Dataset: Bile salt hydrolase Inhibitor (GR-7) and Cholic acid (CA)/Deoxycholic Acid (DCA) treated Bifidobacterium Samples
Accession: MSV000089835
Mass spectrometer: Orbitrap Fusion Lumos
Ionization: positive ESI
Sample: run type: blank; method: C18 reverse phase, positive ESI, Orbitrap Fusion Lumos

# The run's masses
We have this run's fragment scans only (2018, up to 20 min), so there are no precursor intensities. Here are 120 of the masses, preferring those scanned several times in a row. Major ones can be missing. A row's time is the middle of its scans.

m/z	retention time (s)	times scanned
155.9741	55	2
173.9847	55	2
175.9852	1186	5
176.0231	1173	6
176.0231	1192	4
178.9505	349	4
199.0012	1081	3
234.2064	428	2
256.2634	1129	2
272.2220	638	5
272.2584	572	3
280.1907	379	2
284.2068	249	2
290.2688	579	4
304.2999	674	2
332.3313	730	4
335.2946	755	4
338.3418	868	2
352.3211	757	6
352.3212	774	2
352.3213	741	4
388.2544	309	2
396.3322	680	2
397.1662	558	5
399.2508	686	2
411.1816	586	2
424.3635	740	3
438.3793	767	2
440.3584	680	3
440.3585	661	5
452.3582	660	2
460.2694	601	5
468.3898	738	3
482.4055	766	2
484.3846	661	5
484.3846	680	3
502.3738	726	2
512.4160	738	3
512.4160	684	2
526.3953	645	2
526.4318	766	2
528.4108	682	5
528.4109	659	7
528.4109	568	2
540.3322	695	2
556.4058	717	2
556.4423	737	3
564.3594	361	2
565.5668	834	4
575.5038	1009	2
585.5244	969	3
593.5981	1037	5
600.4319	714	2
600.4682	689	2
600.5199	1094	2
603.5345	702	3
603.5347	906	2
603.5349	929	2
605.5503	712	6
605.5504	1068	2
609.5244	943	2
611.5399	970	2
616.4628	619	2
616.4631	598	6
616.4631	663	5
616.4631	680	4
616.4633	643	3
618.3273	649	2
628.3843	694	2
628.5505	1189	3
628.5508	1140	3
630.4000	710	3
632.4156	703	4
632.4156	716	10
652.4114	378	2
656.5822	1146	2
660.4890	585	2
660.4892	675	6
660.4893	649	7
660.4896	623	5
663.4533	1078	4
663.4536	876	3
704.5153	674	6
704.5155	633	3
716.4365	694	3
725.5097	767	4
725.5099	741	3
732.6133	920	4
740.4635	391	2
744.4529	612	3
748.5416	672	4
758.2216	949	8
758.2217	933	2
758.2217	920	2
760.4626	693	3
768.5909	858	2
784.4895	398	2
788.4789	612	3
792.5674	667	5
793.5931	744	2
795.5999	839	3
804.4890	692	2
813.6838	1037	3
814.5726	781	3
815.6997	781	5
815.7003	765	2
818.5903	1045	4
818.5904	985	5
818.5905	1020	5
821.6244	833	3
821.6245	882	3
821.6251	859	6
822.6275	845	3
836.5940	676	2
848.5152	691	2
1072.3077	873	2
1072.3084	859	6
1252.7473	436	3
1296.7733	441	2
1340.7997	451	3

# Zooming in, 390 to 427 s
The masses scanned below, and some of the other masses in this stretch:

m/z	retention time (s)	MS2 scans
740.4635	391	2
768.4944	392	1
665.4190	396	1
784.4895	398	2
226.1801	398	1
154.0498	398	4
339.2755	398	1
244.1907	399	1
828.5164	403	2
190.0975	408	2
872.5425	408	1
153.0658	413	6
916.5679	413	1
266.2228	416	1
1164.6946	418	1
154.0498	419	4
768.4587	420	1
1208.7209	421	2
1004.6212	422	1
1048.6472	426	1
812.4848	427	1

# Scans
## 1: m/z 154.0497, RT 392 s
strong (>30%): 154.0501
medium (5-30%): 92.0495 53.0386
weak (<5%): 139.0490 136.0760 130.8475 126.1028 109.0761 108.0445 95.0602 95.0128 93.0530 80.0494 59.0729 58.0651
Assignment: Likely formula C7H7NO3 ([M+H]+, ion C7H8NO3+).
Peak formulas, by exact mass:
  154.0501 C7H8NO3+ (precursor)
  108.0445 C6H6NO+ (loss of CH2O2)
  95.0128 C5H3O2+ (loss of C2H5NO)
  92.0495 C6H6N+ (loss of CH2O3)
  80.0494 C5H6N+ (loss of C2H2O3)
  53.0386 C4H5+

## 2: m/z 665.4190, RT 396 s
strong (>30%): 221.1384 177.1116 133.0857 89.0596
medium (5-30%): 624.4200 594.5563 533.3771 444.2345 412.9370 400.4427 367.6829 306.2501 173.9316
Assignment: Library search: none. Formula: undetermined. Neutral losses: C5H8O4 to 533.3771. Fragments with one fitting formula: 133.0857 C6H13O3+, 89.0596 C4H9O2+. Possible markers: 133.0857 (polyethylene glycol unit), 89.0596 (polyethylene glycol unit).

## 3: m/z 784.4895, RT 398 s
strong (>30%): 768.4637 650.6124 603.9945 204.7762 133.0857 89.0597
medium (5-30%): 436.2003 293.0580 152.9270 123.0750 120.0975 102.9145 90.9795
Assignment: Tentative composition C34H74NO18+.

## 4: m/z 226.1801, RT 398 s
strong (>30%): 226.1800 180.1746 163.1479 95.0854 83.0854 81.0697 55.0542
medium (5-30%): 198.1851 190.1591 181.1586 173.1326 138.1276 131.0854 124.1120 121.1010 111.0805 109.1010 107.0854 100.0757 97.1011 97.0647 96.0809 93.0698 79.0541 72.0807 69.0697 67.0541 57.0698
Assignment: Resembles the [M+H-H2O]+ spectrum of FA 13:1;O2 (m/z 227.1642); the precursor differs by +HN -O. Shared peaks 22, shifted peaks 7. That gives C13H24NO2+. Suggests O replaced by NH (such as acid to amide). The scaffold is a hypothesis.
Peak formulas, by exact mass:
  226.1800 C13H24NO2+ (precursor)
  181.1586 C12H21O+ (loss of CH3NO)
  180.1746 C12H22N+ (loss of CH2O2)
  163.1479 C12H19+ (loss of CH5NO2)
  138.1276 C9H16N+ (loss of C4H8O2)
  124.1120 C8H14N+
  121.1010 C9H13+
  111.0805 C7H11O+
  109.1010 C8H13+
  107.0854 C8H11+
  100.0757 C5H10NO+
  97.1011 C7H13+
  97.0647 C6H9O+
  96.0809 C6H10N+
  95.0854 C7H11+
  93.0698 C7H9+
  83.0854 C6H11+
  81.0697 C6H9+
  79.0541 C6H7+
  72.0807 C4H10N+
  69.0697 C5H9+
  67.0541 C5H7+
  57.0698 C4H9+
  55.0542 C4H7+

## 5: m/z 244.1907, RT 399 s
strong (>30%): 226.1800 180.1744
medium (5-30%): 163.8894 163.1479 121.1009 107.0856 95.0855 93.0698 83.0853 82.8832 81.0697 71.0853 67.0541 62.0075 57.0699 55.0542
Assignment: Likely formula C13H25NO3 ([M+H]+, ion C13H26NO3+). Likely class: Fatty Acyls.
Peak formulas, by exact mass:
  226.1800 C13H24NO2+ (loss of H2O)
  180.1744 C12H22N+ (loss of CH2O2 + H2O)
  163.1479 C12H19+
  121.1009 C9H13+
  107.0856 C8H11+
  95.0855 C7H11+
  93.0698 C7H9+
  83.0853 C6H11+
  81.0697 C6H9+
  71.0853 C5H11+
  67.0541 C5H7+
  57.0699 C4H9+
  55.0542 C4H7+
Candidates for C13H25NO3 [M+H]+, with the chance of each:
  13-amino-13-oxotridecanoic acid, NC(=O)CCCCCCCCCCCC(=O)O (in silico) (0.21)
  none of these (0.79)

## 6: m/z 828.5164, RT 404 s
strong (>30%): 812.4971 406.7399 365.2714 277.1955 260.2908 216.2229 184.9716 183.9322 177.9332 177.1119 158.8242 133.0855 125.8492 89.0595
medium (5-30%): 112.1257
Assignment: Tentative composition C36H78NO19+. Likely class: Organooxygen compounds. A better scan would help confirm this.
Peak formulas, by exact mass:
  365.2714 C25H35NO+•
  277.1955 C21H25+
  177.1119 C8H17O4+
  133.0855 C6H13O3+
  89.0595 C4H9O2+

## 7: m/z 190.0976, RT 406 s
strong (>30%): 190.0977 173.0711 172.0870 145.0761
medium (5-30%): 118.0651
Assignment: Likely formula C10H11N3O ([M+H]+, ion C10H12N3O+).
Peak formulas, by exact mass:
  190.0977 C10H12N3O+ (precursor)
  173.0711 C10H9N2O+ (loss of NH3)
  172.0870 C10H10N3+ (loss of H2O)
  145.0761 C9H9N2+ (loss of CH3NO)
  118.0651 C8H8N+ (loss of C2H4N2O)

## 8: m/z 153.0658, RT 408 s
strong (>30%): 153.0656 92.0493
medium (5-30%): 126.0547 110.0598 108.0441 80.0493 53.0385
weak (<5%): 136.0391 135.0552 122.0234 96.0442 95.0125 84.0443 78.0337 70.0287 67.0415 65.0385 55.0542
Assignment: Tentative: N1-Methyl-2-pyridone-5-carboxamide (C7H8N2O2, [M+H]+), Cn1cc(C(=N)O)ccc1=O, or a close isomer. Ambiguous: Cn1ccc(=O)c(C(=N)O)c1 fits too. Compound class: Organoheterocyclic compounds > Pyridines and derivatives.
Peak formulas, by exact mass:
  153.0656 C7H9N2O2+ (precursor)
  136.0391 C7H6NO2+ (loss of NH3)
  135.0552 C7H7N2O+ (loss of H2O)
  122.0234 C6H4NO2+ (loss of CH5N)
  110.0598 C6H8NO+ (loss of HNCO)
  108.0441 C6H6NO+ (loss of CH3NO)
  92.0493 C6H6N+ (loss of CH3NO2)
  84.0443 C4H6NO+ (loss of C3H3NO)
  80.0493 C5H6N+ (loss of C2H3NO2)
  78.0337 C5H4N+ (loss of C2H5NO2)
  70.0287 C3H4NO+ (loss of C4H5NO)
  65.0385 C5H5+ (loss of C2H4N2O2)
  55.0542 C4H7+ (loss of C3H2N2O2)
  53.0385 C4H5+

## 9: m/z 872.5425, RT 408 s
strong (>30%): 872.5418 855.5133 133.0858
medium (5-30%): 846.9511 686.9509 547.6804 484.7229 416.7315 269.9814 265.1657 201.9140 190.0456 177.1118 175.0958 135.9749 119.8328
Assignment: Tentative composition C38H82NO20+.
Peak formulas, by exact mass:
  872.5418 C38H82NO20+ (precursor)
  855.5133 C38H79O20+ (loss of NH3)
  177.1118 C8H17O4+
  175.0958 C8H15O4+
  133.0858 C6H13O3+
Candidates for C38H78O20 [M+NH4]+, with the chance of each:
  OCCOCCOCCOCCOCCOCCOCCOCCOCCOCCOCCOCCOCCOCCOCCOCCOCCOCCOCCO (0.43)
  none of these (0.57)

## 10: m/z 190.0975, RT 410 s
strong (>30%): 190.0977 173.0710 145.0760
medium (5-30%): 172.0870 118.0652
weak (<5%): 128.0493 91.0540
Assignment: Likely formula C10H11N3O ([M+H]+, ion C10H12N3O+).
Peak formulas, by exact mass:
  190.0977 C10H12N3O+ (precursor)
  173.0710 C10H9N2O+ (loss of NH3)
  172.0870 C10H10N3+ (loss of H2O)
  145.0760 C9H9N2+ (loss of CH3NO)
  128.0493 C9H6N+ (loss of CH6N2O)
  118.0652 C8H8N+ (loss of C2H4N2O)
  91.0540 C7H7+ (loss of C3H5N3O)

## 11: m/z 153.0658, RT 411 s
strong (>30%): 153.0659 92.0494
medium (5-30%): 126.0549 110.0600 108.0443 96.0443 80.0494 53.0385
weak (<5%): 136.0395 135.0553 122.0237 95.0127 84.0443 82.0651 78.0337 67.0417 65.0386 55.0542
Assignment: [M+H]+ of C7H8N2O2: N1-Methyl-2-pyridone-5-carboxamide, Cn1cc(C(N)=O)ccc1=O, or an isomer much like it. Likely class: Pyridines and derivatives.
Peak formulas, by exact mass:
  153.0659 C7H9N2O2+ (precursor)
  136.0395 C7H6NO2+ (loss of NH3)
  135.0553 C7H7N2O+ (loss of H2O)
  126.0549 C6H8NO2+ (loss of HCN)
  122.0237 C6H4NO2+ (loss of CH5N)
  110.0600 C6H8NO+ (loss of HNCO)
  108.0443 C6H6NO+ (loss of CH3NO)
  96.0443 C5H6NO+ (loss of C2H3NO)
  95.0127 C5H3O2+ (loss of C2H6N2)
  92.0494 C6H6N+ (loss of CH3NO2)
  84.0443 C4H6NO+ (loss of C3H3NO)
  82.0651 C5H8N+ (loss of C2HNO2)
  80.0494 C5H6N+ (loss of C2H3NO2)
  78.0337 C5H4N+ (loss of C2H5NO2)
  65.0386 C5H5+ (loss of C2H4N2O2)
  55.0542 C4H7+ (loss of C3H2N2O2)
  53.0385 C4H5+
Candidates for C7H8N2O2 [M+H]+, with the chance of each:
  N1-Methyl-2-pyridone-5-carboxamide, Cn1cc(C(N)=O)ccc1=O (0.48)
  none of these (0.52)

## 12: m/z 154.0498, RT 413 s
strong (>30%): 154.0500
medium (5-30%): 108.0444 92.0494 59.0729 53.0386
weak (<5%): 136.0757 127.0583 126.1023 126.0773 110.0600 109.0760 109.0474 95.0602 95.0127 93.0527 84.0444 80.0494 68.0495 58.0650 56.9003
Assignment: Likely formula C7H7NO3 ([M+H]+, ion C7H8NO3+).
Peak formulas, by exact mass:
  154.0500 C7H8NO3+ (precursor)
  110.0600 C6H8NO+ (loss of CO2)
  108.0444 C6H6NO+ (loss of CH2O2)
  95.0127 C5H3O2+ (loss of C2H5NO)
  92.0494 C6H6N+ (loss of CH2O3)
  84.0444 C4H6NO+ (loss of C3H2O2)
  80.0494 C5H6N+ (loss of C2H2O3)
  68.0495 C4H6N+ (loss of C3H2O3)
  53.0386 C4H5+

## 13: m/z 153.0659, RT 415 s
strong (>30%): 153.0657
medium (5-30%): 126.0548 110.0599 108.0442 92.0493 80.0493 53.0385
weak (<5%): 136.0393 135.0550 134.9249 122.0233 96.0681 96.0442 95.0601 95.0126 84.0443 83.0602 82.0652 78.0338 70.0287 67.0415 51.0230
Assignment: Tentative: N1-Methyl-2-pyridone-5-carboxamide (C7H8N2O2, [M+H]+), Cn1cc(C(=N)O)ccc1=O, or a close isomer. Belongs to Organoheterocyclic compounds / Pyridines and derivatives.
Peak formulas, by exact mass:
  153.0657 C7H9N2O2+ (precursor)
  136.0393 C7H6NO2+ (loss of NH3)
  135.0550 C7H7N2O+ (loss of H2O)
  122.0233 C6H4NO2+ (loss of CH5N)
  110.0599 C6H8NO+ (loss of HNCO)
  108.0442 C6H6NO+ (loss of CH3NO)
  92.0493 C6H6N+ (loss of CH3NO2)
  84.0443 C4H6NO+ (loss of C3H3NO)
  82.0652 C5H8N+ (loss of C2HNO2)
  80.0493 C5H6N+ (loss of C2H3NO2)
  78.0338 C5H4N+ (loss of C2H5NO2)
  70.0287 C3H4NO+ (loss of C4H5NO)
  53.0385 C4H5+
  51.0230 C4H3+

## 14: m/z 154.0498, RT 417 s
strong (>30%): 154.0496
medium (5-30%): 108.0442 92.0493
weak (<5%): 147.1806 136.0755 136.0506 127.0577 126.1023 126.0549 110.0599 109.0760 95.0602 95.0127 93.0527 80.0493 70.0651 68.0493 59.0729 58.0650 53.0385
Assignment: Likely formula C7H7NO3 ([M+H]+, ion C7H8NO3+).
Peak formulas, by exact mass:
  154.0496 C7H8NO3+ (precursor)
  126.0549 C6H8NO2+ (loss of CO)
  110.0599 C6H8NO+ (loss of CO2)
  108.0442 C6H6NO+ (loss of CH2O2)
  95.0127 C5H3O2+ (loss of C2H5NO)
  92.0493 C6H6N+ (loss of CH2O3)
  80.0493 C5H6N+ (loss of C2H2O3)
  70.0651 C4H8N+ (loss of C3O3)
  68.0493 C4H6N+ (loss of C3H2O3)
  53.0385 C4H5+

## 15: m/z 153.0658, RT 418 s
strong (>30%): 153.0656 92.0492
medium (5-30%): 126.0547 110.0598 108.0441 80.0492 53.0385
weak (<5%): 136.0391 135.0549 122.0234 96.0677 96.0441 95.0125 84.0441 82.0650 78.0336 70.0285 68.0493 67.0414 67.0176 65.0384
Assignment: [M+H]+ of C7H8N2O2: N1-Methyl-2-pyridone-5-carboxamide, Cn1cc(C(N)=O)ccc1=O, or an isomer much like it. Likely class: Pyridines and derivatives.
Peak formulas, by exact mass:
  153.0656 C7H9N2O2+ (precursor)
  136.0391 C7H6NO2+ (loss of NH3)
  135.0549 C7H7N2O+ (loss of H2O)
  126.0547 C6H8NO2+ (loss of HCN)
  122.0234 C6H4NO2+ (loss of CH5N)
  110.0598 C6H8NO+ (loss of HNCO)
  108.0441 C6H6NO+ (loss of CH3NO)
  96.0441 C5H6NO+ (loss of C2H3NO)
  95.0125 C5H3O2+ (loss of C2H6N2)
  92.0492 C6H6N+ (loss of CH3NO2)
  84.0441 C4H6NO+ (loss of C3H3NO)
  82.0650 C5H8N+ (loss of C2HNO2)
  80.0492 C5H6N+ (loss of C2H3NO2)
  78.0336 C5H4N+ (loss of C2H5NO2)
  70.0285 C3H4NO+ (loss of C4H5NO)
  68.0493 C4H6N+ (loss of C3H3NO2)
  67.0176 C4H3O+ (loss of C3H6N2O)
  65.0384 C5H5+ (loss of C2H4N2O2)
  53.0385 C4H5+
Candidates for C7H8N2O2 [M+H]+, with the chance of each:
  N1-Methyl-2-pyridone-5-carboxamide, Cn1cc(C(N)=O)ccc1=O (0.48)
  none of these (0.52)

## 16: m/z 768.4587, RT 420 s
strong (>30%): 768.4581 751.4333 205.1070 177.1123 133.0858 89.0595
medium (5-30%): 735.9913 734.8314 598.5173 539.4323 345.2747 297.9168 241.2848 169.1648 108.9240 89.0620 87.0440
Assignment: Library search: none. Formula: undetermined. Fragments with one fitting formula: 133.0858 C6H13O3+, 89.0595 C4H9O2+, 87.0440 C4H7O2+. Possible markers: 133.0858 (polyethylene glycol unit), 89.0595 (polyethylene glycol unit).

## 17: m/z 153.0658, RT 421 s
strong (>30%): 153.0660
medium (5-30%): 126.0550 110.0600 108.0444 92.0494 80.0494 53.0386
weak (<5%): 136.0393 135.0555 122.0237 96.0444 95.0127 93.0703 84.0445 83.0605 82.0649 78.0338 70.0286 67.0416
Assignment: [M+H]+ of C7H8N2O2: N1-Methyl-2-pyridone-5-carboxamide, Cn1cc(C(N)=O)ccc1=O, or an isomer much like it. Likely class: Pyridines and derivatives.
Peak formulas, by exact mass:
  153.0660 C7H9N2O2+ (precursor)
  136.0393 C7H6NO2+ (loss of NH3)
  135.0555 C7H7N2O+ (loss of H2O)
  126.0550 C6H8NO2+ (loss of HCN)
  122.0237 C6H4NO2+ (loss of CH5N)
  110.0600 C6H8NO+ (loss of HNCO)
  108.0444 C6H6NO+ (loss of CH3NO)
  96.0444 C5H6NO+ (loss of C2H3NO)
  95.0127 C5H3O2+ (loss of C2H6N2)
  92.0494 C6H6N+ (loss of CH3NO2)
  84.0445 C4H6NO+ (loss of C3H3NO)
  83.0605 C4H7N2+ (loss of C3H2O2)
  82.0649 C5H8N+ (loss of C2HNO2)
  80.0494 C5H6N+ (loss of C2H3NO2)
  78.0338 C5H4N+ (loss of C2H5NO2)
  70.0286 C3H4NO+ (loss of C4H5NO)
  53.0386 C4H5+
Candidates for C7H8N2O2 [M+H]+, with the chance of each:
  N1-Methyl-2-pyridone-5-carboxamide, Cn1cc(C(N)=O)ccc1=O (0.48)
  none of these (0.52)

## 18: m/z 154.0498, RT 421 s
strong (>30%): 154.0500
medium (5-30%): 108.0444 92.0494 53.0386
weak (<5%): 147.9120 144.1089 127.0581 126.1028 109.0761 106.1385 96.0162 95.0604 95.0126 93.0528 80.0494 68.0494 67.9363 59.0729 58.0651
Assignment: Likely formula C7H7NO3 ([M+H]+, ion C7H8NO3+).
Peak formulas, by exact mass:
  154.0500 C7H8NO3+ (precursor)
  108.0444 C6H6NO+ (loss of CH2O2)
  95.0126 C5H3O2+ (loss of C2H5NO)
  92.0494 C6H6N+ (loss of CH2O3)
  80.0494 C5H6N+ (loss of C2H2O3)
  68.0494 C4H6N+ (loss of C3H2O3)
  53.0386 C4H5+

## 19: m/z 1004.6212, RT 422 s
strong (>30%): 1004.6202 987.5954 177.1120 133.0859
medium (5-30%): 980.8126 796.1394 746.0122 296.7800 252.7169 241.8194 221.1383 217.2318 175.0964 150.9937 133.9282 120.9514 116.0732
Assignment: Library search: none. Formula: undetermined. Neutral losses: NH3 to 987.5954. Fragments with one fitting formula: 133.0859 C6H13O3+. Possible markers: 133.0859 (polyethylene glycol unit).

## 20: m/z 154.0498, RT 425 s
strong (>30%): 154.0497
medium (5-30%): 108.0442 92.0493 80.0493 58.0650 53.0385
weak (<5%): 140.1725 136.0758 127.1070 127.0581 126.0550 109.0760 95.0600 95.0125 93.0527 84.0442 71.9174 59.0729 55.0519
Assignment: Likely formula C7H7NO3 ([M+H]+, ion C7H8NO3+).
Peak formulas, by exact mass:
  154.0497 C7H8NO3+ (precursor)
  126.0550 C6H8NO2+ (loss of CO)
  108.0442 C6H6NO+ (loss of CH2O2)
  95.0125 C5H3O2+ (loss of C2H5NO)
  92.0493 C6H6N+ (loss of CH2O3)
  84.0442 C4H6NO+ (loss of C3H2O2)
  80.0493 C5H6N+ (loss of C2H2O3)
  53.0385 C4H5+

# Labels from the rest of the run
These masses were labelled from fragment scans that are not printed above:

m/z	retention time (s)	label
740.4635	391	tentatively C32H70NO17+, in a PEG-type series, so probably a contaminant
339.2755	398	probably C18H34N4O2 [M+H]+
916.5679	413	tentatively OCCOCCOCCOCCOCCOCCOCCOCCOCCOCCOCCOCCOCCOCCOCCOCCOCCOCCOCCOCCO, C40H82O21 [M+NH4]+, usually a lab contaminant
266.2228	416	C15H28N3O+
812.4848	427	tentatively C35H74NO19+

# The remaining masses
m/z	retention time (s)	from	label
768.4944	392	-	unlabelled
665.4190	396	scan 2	unlabelled
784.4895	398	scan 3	tentatively C34H74NO18+, in a PEG-type series, so probably a contaminant
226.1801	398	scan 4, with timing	probably [M+H-H2O]+ of the molecule that gives 244.1907 (C13H25NO3)
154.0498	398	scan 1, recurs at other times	probably C7H7NO3 [M+H]+ (perhaps background, or a peak's tail)
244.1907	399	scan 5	probably C13H25NO3 [M+H]+
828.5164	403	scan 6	tentatively C36H78NO19+, in a PEG-type series, so probably a contaminant
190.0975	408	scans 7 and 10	probably C10H11N3O [M+H]+
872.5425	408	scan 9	tentatively C38H82NO20+, in a PEG-type series, so probably a contaminant
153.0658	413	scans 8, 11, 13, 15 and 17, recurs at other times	N1-Methyl-2-pyridone-5-carboxamide or an isomer, C7H8N2O2 [M+H]+ (perhaps background, or a peak's tail)
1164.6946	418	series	probably a PEG-type polymer or detergent, in a series 44.026 Da apart in neutral mass
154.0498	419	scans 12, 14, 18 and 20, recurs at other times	probably C7H7NO3 [M+H]+ (perhaps background, or a peak's tail)
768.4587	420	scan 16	unlabelled
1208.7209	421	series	probably a PEG-type polymer or detergent, in a series 44.026 Da apart in neutral mass
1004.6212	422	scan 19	unlabelled
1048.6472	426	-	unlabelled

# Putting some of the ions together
- At 399 s, 2 masses probably come from one molecule, C13H25NO3: 244.1907 [M+H]+ and 226.1801 [M+H-H2O]+.